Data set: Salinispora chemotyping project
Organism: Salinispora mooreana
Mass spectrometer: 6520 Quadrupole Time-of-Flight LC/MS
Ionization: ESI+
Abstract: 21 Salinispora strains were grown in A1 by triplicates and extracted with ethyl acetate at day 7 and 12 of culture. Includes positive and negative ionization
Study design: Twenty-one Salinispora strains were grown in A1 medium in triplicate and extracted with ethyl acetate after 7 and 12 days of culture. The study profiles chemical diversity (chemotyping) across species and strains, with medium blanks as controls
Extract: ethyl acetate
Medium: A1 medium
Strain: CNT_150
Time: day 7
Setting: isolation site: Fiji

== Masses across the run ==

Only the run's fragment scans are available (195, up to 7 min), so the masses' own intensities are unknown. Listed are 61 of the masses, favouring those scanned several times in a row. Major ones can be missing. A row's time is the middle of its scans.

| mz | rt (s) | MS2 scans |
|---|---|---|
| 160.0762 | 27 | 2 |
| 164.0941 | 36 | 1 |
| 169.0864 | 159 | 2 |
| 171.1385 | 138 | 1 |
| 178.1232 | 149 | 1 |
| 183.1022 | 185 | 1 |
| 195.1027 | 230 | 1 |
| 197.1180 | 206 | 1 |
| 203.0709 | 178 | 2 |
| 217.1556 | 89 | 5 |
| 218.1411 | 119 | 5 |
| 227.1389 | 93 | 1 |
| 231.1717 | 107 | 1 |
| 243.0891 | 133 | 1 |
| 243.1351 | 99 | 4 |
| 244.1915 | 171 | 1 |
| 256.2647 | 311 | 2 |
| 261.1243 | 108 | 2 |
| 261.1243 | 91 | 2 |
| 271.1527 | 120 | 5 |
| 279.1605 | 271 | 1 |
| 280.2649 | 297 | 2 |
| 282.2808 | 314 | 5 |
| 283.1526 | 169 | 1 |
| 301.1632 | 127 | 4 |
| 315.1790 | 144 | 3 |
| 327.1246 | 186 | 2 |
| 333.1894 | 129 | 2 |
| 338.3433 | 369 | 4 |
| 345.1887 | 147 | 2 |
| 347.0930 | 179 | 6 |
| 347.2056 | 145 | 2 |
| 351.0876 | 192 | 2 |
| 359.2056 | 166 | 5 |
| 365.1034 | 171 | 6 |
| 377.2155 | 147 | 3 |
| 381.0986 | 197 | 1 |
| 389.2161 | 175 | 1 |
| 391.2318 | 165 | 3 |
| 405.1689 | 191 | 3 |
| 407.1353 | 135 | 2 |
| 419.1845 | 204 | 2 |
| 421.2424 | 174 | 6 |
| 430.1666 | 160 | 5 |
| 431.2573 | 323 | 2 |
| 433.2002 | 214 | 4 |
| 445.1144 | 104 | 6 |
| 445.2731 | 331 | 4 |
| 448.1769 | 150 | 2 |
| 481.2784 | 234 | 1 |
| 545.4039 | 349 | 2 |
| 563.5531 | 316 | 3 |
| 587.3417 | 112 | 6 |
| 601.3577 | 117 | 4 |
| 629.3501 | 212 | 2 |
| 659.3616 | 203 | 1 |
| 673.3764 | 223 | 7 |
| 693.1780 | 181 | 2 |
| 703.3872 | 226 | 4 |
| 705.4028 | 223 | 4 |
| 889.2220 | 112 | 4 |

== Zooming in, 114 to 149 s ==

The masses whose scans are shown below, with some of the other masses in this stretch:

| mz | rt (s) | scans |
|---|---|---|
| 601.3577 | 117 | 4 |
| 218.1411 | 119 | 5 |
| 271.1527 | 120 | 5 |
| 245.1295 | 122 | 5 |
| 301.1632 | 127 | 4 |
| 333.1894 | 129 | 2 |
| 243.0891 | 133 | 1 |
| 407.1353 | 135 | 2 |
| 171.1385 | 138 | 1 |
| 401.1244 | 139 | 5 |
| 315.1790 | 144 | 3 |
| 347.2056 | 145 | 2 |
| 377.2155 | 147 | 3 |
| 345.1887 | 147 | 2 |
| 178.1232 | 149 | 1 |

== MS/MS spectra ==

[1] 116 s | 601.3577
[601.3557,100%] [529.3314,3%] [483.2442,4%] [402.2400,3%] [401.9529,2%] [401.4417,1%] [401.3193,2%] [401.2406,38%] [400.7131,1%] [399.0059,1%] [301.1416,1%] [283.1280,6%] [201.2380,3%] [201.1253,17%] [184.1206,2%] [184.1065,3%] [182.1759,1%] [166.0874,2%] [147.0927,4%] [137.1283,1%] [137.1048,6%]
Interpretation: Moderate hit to deferrioxamine E, O=C1CCC(=O)N(O)CCCCCNC(=O)CCC(=O)N(O)CCCCCNC(=O)CCC(=O)N(O)CCCCCN1; C27H48N6O9 as [M+H]+. The formula is firmer than the structure.
Assigned peaks:
201.1253 C12H15N3+•
401.2406 C18H33N4O6+
483.2442 C22H35N4O8+
601.3557 precursor

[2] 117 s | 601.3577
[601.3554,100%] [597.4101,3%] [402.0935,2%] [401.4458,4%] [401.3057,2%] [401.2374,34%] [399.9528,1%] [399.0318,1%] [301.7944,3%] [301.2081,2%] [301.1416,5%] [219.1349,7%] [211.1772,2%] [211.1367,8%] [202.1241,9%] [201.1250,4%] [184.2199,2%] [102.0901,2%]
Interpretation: Likely deferrioxamine E, O=C1CCC(O)=NCCCCCN(O)C(=O)CCC(O)=NCCCCCN(O)C(=O)CCC(O)=NCCCCCN1O (C27H48N6O9, [M+H]+). Confidence 0.83. Class: Macrolactams.
Assigned peaks:
201.1250 C12H15N3+•
211.1367 C15H17N+•
601.3554 precursor
Candidates for C27H48N6O9 [M+H]+, with the chance of each:
deferrioxamine E, O=C1CCC(O)=NCCCCCN(O)C(=O)CCC(O)=NCCCCCN(O)C(=O)CCC(O)=NCCCCCN1O (0.83)
not listed (0.17)

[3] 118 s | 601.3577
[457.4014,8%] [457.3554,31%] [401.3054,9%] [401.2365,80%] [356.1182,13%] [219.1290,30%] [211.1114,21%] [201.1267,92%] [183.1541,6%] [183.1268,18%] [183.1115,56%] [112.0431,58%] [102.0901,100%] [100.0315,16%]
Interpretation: deferrioxamine E, O=C1CCC(O)=NCCCCCN(O)C(=O)CCC(O)=NCCCCCN(O)C(=O)CCC(O)=NCCCCCN1O; C27H48N6O9, [M+H]+. No standard was run. Confidence 0.91. Class: Macrolactams.
Assigned peaks:
183.1115 C9H15N2O2+
201.1267 C14H17O+
211.1114 C15H15O+
356.1182 C13H18N5O7+
Candidates for C27H48N6O9 [M+H]+, with the chance of each:
deferrioxamine E, O=C1CCC(O)=NCCCCCN(O)C(=O)CCC(O)=NCCCCCN(O)C(=O)CCC(O)=NCCCCCN1O (0.91)
not listed (0.09)

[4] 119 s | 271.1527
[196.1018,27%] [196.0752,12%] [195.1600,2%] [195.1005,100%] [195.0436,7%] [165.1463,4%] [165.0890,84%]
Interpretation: No annotation.

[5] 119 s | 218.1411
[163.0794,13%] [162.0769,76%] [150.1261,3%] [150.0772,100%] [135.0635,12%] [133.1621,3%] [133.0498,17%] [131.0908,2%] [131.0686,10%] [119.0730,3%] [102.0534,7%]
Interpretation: C11H16N5+; most likely C11H15N5 as [M+H]+. No structure assigned. Confidence 0.96.
Assigned peaks:
133.0498 C6H5N4+ loss of C5H11N
150.0772 C6H8N5+ loss of C5H8
162.0769 C7H8N5+ loss of C4H8
Candidates for C11H15N5 [M+H]+, with the chance of each:
9-methyl-N-(3-methylbut-2-enyl)purin-6-amine, CC(C)=CCNc1ncnc2c1ncn2C (0.50)
CC(C)=CCNc1ncnc2c1cnn2C (0.07)
7-methyl-N-(3-methylbut-2-enyl)purin-6-amine, CC(C)=CCNc1ncnc2ncn(C)c12 (0.07)
not listed (0.36)

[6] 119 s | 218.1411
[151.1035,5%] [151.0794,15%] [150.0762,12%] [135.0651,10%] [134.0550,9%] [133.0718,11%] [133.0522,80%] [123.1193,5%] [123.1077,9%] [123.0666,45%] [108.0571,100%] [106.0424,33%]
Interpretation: Tentative composition C11H16N5+. A better scan would help confirm this. Much of the strong signal is not assigned to this ion.

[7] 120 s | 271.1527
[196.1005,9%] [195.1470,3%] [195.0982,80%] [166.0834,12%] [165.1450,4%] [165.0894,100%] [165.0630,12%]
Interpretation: Not annotated.

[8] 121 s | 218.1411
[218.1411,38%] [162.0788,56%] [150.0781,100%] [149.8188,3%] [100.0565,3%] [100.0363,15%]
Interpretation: C11H16N5+; most likely C11H15N5 as [M+H]+. No structure assigned. A better scan would help confirm this. Confidence 0.91.
Assigned peaks:
150.0781 C6H8N5+ loss of C5H8
218.1411 precursor
Candidates for C11H15N5 [M+H]+, with the chance of each:
9-methyl-N-(3-methylbut-2-enyl)purin-6-amine, CC(C)=CCNc1ncnc2c1ncn2C (0.34)
CC(C)=CCNc1ncnc2c1cnn2C (0.16)
N-methyl-N-(3-methylbut-2-enyl)-7H-purin-6-amine, CC(C)=CCN(C)c1ncnc2nc[nH]c12 (0.03)
7-methyl-N-(3-methylbut-2-enyl)purin-6-amine, CC(C)=CCNc1ncnc2ncn(C)c12 (0.03)
not listed (0.44)

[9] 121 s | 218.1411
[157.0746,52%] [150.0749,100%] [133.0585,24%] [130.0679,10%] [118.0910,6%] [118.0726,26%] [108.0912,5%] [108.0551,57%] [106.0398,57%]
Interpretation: C11H16N5+; most likely C11H15N5 as [M+H]+. No structure assigned. A better scan would help confirm this. Confidence 0.92.
Assigned peaks:
106.0398 C5H4N3+
108.0551 C5H6N3+
157.0746 C10H9N2+ loss of CH7N3
Candidates for C11H15N5 [M+H]+, with the chance of each:
9-methyl-N-(3-methylbut-2-enyl)purin-6-amine, CC(C)=CCNc1ncnc2c1ncn2C (0.40)
CC(C)=CCNc1ncnc2c1cnn2C (0.20)
7-methyl-N-(3-methylbut-2-enyl)purin-6-amine, CC(C)=CCNc1ncnc2ncn(C)c12 (0.13)
not listed (0.27)

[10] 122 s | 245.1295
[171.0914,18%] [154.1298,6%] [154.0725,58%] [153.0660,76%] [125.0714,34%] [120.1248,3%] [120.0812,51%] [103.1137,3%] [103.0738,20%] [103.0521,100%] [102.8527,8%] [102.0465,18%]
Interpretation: The ion is C14H17N2O2+. Confidence 1.00. Class: Carboxylic acids and derivatives.
Assigned peaks:
102.0465 C8H6+•
120.0812 C8H10N+
125.0714 C6H9N2O+
153.0660 C7H9N2O2+ loss of C7H8
154.0725 C7H10N2O2+•
171.0914 C11H11N2+ loss of C3H6O2

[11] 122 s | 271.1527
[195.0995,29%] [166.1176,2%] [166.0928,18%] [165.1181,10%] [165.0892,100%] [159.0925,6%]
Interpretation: Unknown.

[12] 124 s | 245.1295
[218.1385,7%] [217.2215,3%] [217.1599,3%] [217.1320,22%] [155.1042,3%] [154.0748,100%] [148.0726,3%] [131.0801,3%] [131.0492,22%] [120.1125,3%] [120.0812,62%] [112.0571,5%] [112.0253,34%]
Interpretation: [M+H]+ of C14H16N2O2; a weak lead is cyclo(L-Phe-D-Pro), O=C1NC(Cc2ccccc2)C(=O)N2CCCC12 or something close to it. Confidence 0.61. Class: Carboxylic acids and derivatives.
Assigned peaks:
112.0253 C4H4N2O2+•
120.0812 C8H10N+
131.0492 C9H7O+
217.1320 C13H17N2O+ loss of CO

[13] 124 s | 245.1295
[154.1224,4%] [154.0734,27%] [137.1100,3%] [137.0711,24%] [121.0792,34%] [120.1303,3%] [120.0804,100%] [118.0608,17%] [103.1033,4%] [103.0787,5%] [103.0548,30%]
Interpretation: [M+H]+ of C14H16N2O2; a weak lead is cyclo(L-Phe-D-Pro), O=C1NC(Cc2ccccc2)C(=O)N2CCCC12 or something close to it. Confidence 0.50.
Assigned peaks:
103.0548 C8H7+
120.0804 C8H10N+
137.0711 C7H9N2O+
154.0734 C7H10N2O2+•

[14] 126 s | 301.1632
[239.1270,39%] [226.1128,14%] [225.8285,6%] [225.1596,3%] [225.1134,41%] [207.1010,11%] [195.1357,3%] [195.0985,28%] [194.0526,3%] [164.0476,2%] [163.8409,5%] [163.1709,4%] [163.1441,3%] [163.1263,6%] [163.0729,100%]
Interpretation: C11H21N6O4+; most likely C11H20N6O4 as [M+H]+. No structure assigned. Confidence 0.90.
Assigned peaks:
163.0729 C6H7N6+
195.0985 C7H11N6O+
207.1010 C10H13N3O2+•
Candidates, with the chance of each:
COCNc1nc(N(CO)COC)nc(N(CO)COC)n1 as [M+H-H2O]+ (0.18)
COCNc1nc(NC(C)=O)nc(N(COC)COC)n1 as [M+H]+ (0.07)
COCN(CO)c1nc(NCO)nc(N(COC)COC)n1 as [M+H-H2O]+ (0.06)
COCNc1nc(N(C)COC)nc(N(C=O)COC)n1 as [M+H]+ (0.04)
not listed (0.65)

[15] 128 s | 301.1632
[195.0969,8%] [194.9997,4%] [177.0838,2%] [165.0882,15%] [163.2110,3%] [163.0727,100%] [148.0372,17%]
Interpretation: C11H21N6O4+; most likely C11H20N6O4 as [M+H]+. No structure assigned. Confidence 0.90.
Assigned peaks:
148.0372 C6H4N4O+•
163.0727 C6H7N6+
165.0882 C6H9N6+
Candidates, with the chance of each:
COCNc1nc(N(CO)COC)nc(N(CO)COC)n1 as [M+H-H2O]+ (0.18)
COCNc1nc(NC(C)=O)nc(N(COC)COC)n1 as [M+H]+ (0.07)
COCN(CO)c1nc(NCO)nc(N(COC)COC)n1 as [M+H-H2O]+ (0.06)
COCNc1nc(N(C)COC)nc(N(C=O)COC)n1 as [M+H]+ (0.04)
not listed (0.65)

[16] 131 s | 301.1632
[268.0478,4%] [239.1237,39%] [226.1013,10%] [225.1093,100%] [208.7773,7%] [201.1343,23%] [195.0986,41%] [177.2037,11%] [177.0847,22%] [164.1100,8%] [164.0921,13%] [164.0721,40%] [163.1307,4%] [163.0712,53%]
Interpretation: C11H21N6O4+; most likely C11H20N6O4 as [M+H]+. No structure assigned. A better scan would help confirm this. Confidence 0.88.
Assigned peaks:
195.0986 C7H11N6O+
201.1343 C8H17N4O2+
225.1093 C8H13N6O2+ loss of C3H8O2
239.1237 C9H15N6O2+ loss of C2H6O2
Candidates, with the chance of each:
COCNc1nc(N(CO)COC)nc(N(CO)COC)n1 as [M+H-H2O]+ (0.15)
COCNc1nc(NC(C)=O)nc(N(COC)COC)n1 as [M+H]+ (0.06)
COCN(CO)c1nc(NCO)nc(N(COC)COC)n1 as [M+H-H2O]+ (0.05)
COCNc1nc(N(C)COC)nc(N(C=O)COC)n1 as [M+H]+ (0.03)
not listed (0.71)

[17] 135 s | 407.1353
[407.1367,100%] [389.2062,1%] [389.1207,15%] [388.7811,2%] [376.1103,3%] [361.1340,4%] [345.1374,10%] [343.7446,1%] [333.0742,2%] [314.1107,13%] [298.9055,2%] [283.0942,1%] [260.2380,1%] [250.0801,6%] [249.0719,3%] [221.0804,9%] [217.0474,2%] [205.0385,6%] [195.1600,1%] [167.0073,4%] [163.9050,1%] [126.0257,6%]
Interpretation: Tentative formulas, best first: C14H24N4O8P+ 0.12. Neutral losses: H2O to 389.1207.

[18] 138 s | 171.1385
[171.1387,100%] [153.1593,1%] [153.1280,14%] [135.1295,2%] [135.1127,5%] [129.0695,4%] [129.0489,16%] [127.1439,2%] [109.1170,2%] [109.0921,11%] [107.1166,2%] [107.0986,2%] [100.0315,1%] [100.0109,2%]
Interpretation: C10H19O2+; most likely C10H18O2 as [M+H]+. No structure assigned.

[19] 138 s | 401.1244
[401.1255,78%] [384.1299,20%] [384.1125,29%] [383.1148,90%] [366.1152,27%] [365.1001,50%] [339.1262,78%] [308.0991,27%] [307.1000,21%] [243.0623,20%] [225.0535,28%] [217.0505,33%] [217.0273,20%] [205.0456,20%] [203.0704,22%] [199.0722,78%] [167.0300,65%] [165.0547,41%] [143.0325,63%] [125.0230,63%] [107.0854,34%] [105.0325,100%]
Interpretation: Tentative composition C21H21O8+.

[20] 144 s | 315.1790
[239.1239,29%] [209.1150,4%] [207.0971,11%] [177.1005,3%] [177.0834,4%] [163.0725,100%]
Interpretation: No confident match or formula.

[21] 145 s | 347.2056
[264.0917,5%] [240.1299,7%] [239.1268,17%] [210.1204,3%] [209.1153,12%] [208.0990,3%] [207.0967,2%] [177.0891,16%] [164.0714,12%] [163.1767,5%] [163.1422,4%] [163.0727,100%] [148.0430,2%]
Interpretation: [M+H]+ of C13H26N6O5; best candidate, uncertain: COCNc1nc(N(COC)COC)nc(N(COC)COC)n1. Confidence 0.68. Class: Triazines.
Assigned peaks:
163.0727 C6H7N6+
164.0714 C9H10NO2+
239.1268 C11H17N3O3+•
Candidates for C13H26N6O5 [M+H]+, with the chance of each:
COCNc1nc(N(COC)COC)nc(N(COC)COC)n1 (0.68)
not listed (0.32)

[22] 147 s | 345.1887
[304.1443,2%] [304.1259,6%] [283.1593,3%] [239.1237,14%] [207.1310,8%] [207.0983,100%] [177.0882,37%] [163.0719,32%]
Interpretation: No confident match or formula.

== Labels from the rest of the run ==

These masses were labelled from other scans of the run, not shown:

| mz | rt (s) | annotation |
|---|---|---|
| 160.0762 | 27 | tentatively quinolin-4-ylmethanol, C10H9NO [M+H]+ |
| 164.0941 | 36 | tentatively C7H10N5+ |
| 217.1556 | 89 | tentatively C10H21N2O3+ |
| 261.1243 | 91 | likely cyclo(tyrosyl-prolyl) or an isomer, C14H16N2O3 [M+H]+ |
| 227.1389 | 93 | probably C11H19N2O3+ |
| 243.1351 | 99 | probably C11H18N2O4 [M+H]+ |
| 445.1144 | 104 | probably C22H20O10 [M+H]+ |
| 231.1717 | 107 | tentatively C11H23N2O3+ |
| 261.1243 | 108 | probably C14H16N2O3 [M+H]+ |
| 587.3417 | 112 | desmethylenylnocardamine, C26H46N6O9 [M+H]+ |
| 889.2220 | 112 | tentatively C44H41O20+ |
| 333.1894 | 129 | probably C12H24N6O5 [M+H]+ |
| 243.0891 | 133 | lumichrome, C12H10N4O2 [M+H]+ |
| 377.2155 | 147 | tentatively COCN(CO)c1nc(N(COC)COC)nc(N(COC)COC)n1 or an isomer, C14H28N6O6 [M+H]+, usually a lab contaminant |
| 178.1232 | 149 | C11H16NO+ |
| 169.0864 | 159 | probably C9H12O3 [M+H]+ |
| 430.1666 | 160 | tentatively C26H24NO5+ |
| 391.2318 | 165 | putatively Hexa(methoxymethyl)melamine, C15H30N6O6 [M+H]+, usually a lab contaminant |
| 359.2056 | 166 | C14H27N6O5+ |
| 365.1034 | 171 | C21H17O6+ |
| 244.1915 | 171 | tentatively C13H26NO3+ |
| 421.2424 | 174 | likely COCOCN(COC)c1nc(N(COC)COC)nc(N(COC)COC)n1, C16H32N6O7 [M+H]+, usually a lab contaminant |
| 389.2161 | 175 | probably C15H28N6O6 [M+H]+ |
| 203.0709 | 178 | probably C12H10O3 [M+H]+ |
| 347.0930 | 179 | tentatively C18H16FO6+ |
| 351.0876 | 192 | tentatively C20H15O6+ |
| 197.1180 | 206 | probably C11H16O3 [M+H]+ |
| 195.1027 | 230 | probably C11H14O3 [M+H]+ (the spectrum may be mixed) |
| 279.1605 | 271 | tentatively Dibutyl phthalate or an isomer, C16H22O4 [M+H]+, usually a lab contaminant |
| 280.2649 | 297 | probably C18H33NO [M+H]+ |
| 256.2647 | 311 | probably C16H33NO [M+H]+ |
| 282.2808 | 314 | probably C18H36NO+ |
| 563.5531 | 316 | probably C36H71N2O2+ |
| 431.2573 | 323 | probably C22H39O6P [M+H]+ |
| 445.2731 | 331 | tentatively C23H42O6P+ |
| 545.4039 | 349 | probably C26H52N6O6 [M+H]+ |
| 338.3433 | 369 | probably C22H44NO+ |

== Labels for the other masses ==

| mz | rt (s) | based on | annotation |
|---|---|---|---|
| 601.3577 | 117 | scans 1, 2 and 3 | likely deferrioxamine E, C27H48N6O9 [M+H]+ |
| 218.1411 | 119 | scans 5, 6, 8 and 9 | probably C11H15N5 [M+H]+ |
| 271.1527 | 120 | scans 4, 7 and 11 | unassigned |
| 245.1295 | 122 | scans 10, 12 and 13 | tentatively cyclo(L-Phe-D-Pro) or an isomer, C14H16N2O2 [M+H]+ |
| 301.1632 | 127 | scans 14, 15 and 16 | probably C11H20N6O4 [M+H]+ |
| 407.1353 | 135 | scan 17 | unassigned |
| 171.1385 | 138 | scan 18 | probably C10H18O2 [M+H]+ |
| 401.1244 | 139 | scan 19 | tentatively C21H21O8+ |
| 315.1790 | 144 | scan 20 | unassigned |
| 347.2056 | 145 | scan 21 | tentatively COCNc1nc(N(COC)COC)nc(N(COC)COC)n1, C13H26N6O5 [M+H]+, usually a lab contaminant |
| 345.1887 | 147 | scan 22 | unassigned |
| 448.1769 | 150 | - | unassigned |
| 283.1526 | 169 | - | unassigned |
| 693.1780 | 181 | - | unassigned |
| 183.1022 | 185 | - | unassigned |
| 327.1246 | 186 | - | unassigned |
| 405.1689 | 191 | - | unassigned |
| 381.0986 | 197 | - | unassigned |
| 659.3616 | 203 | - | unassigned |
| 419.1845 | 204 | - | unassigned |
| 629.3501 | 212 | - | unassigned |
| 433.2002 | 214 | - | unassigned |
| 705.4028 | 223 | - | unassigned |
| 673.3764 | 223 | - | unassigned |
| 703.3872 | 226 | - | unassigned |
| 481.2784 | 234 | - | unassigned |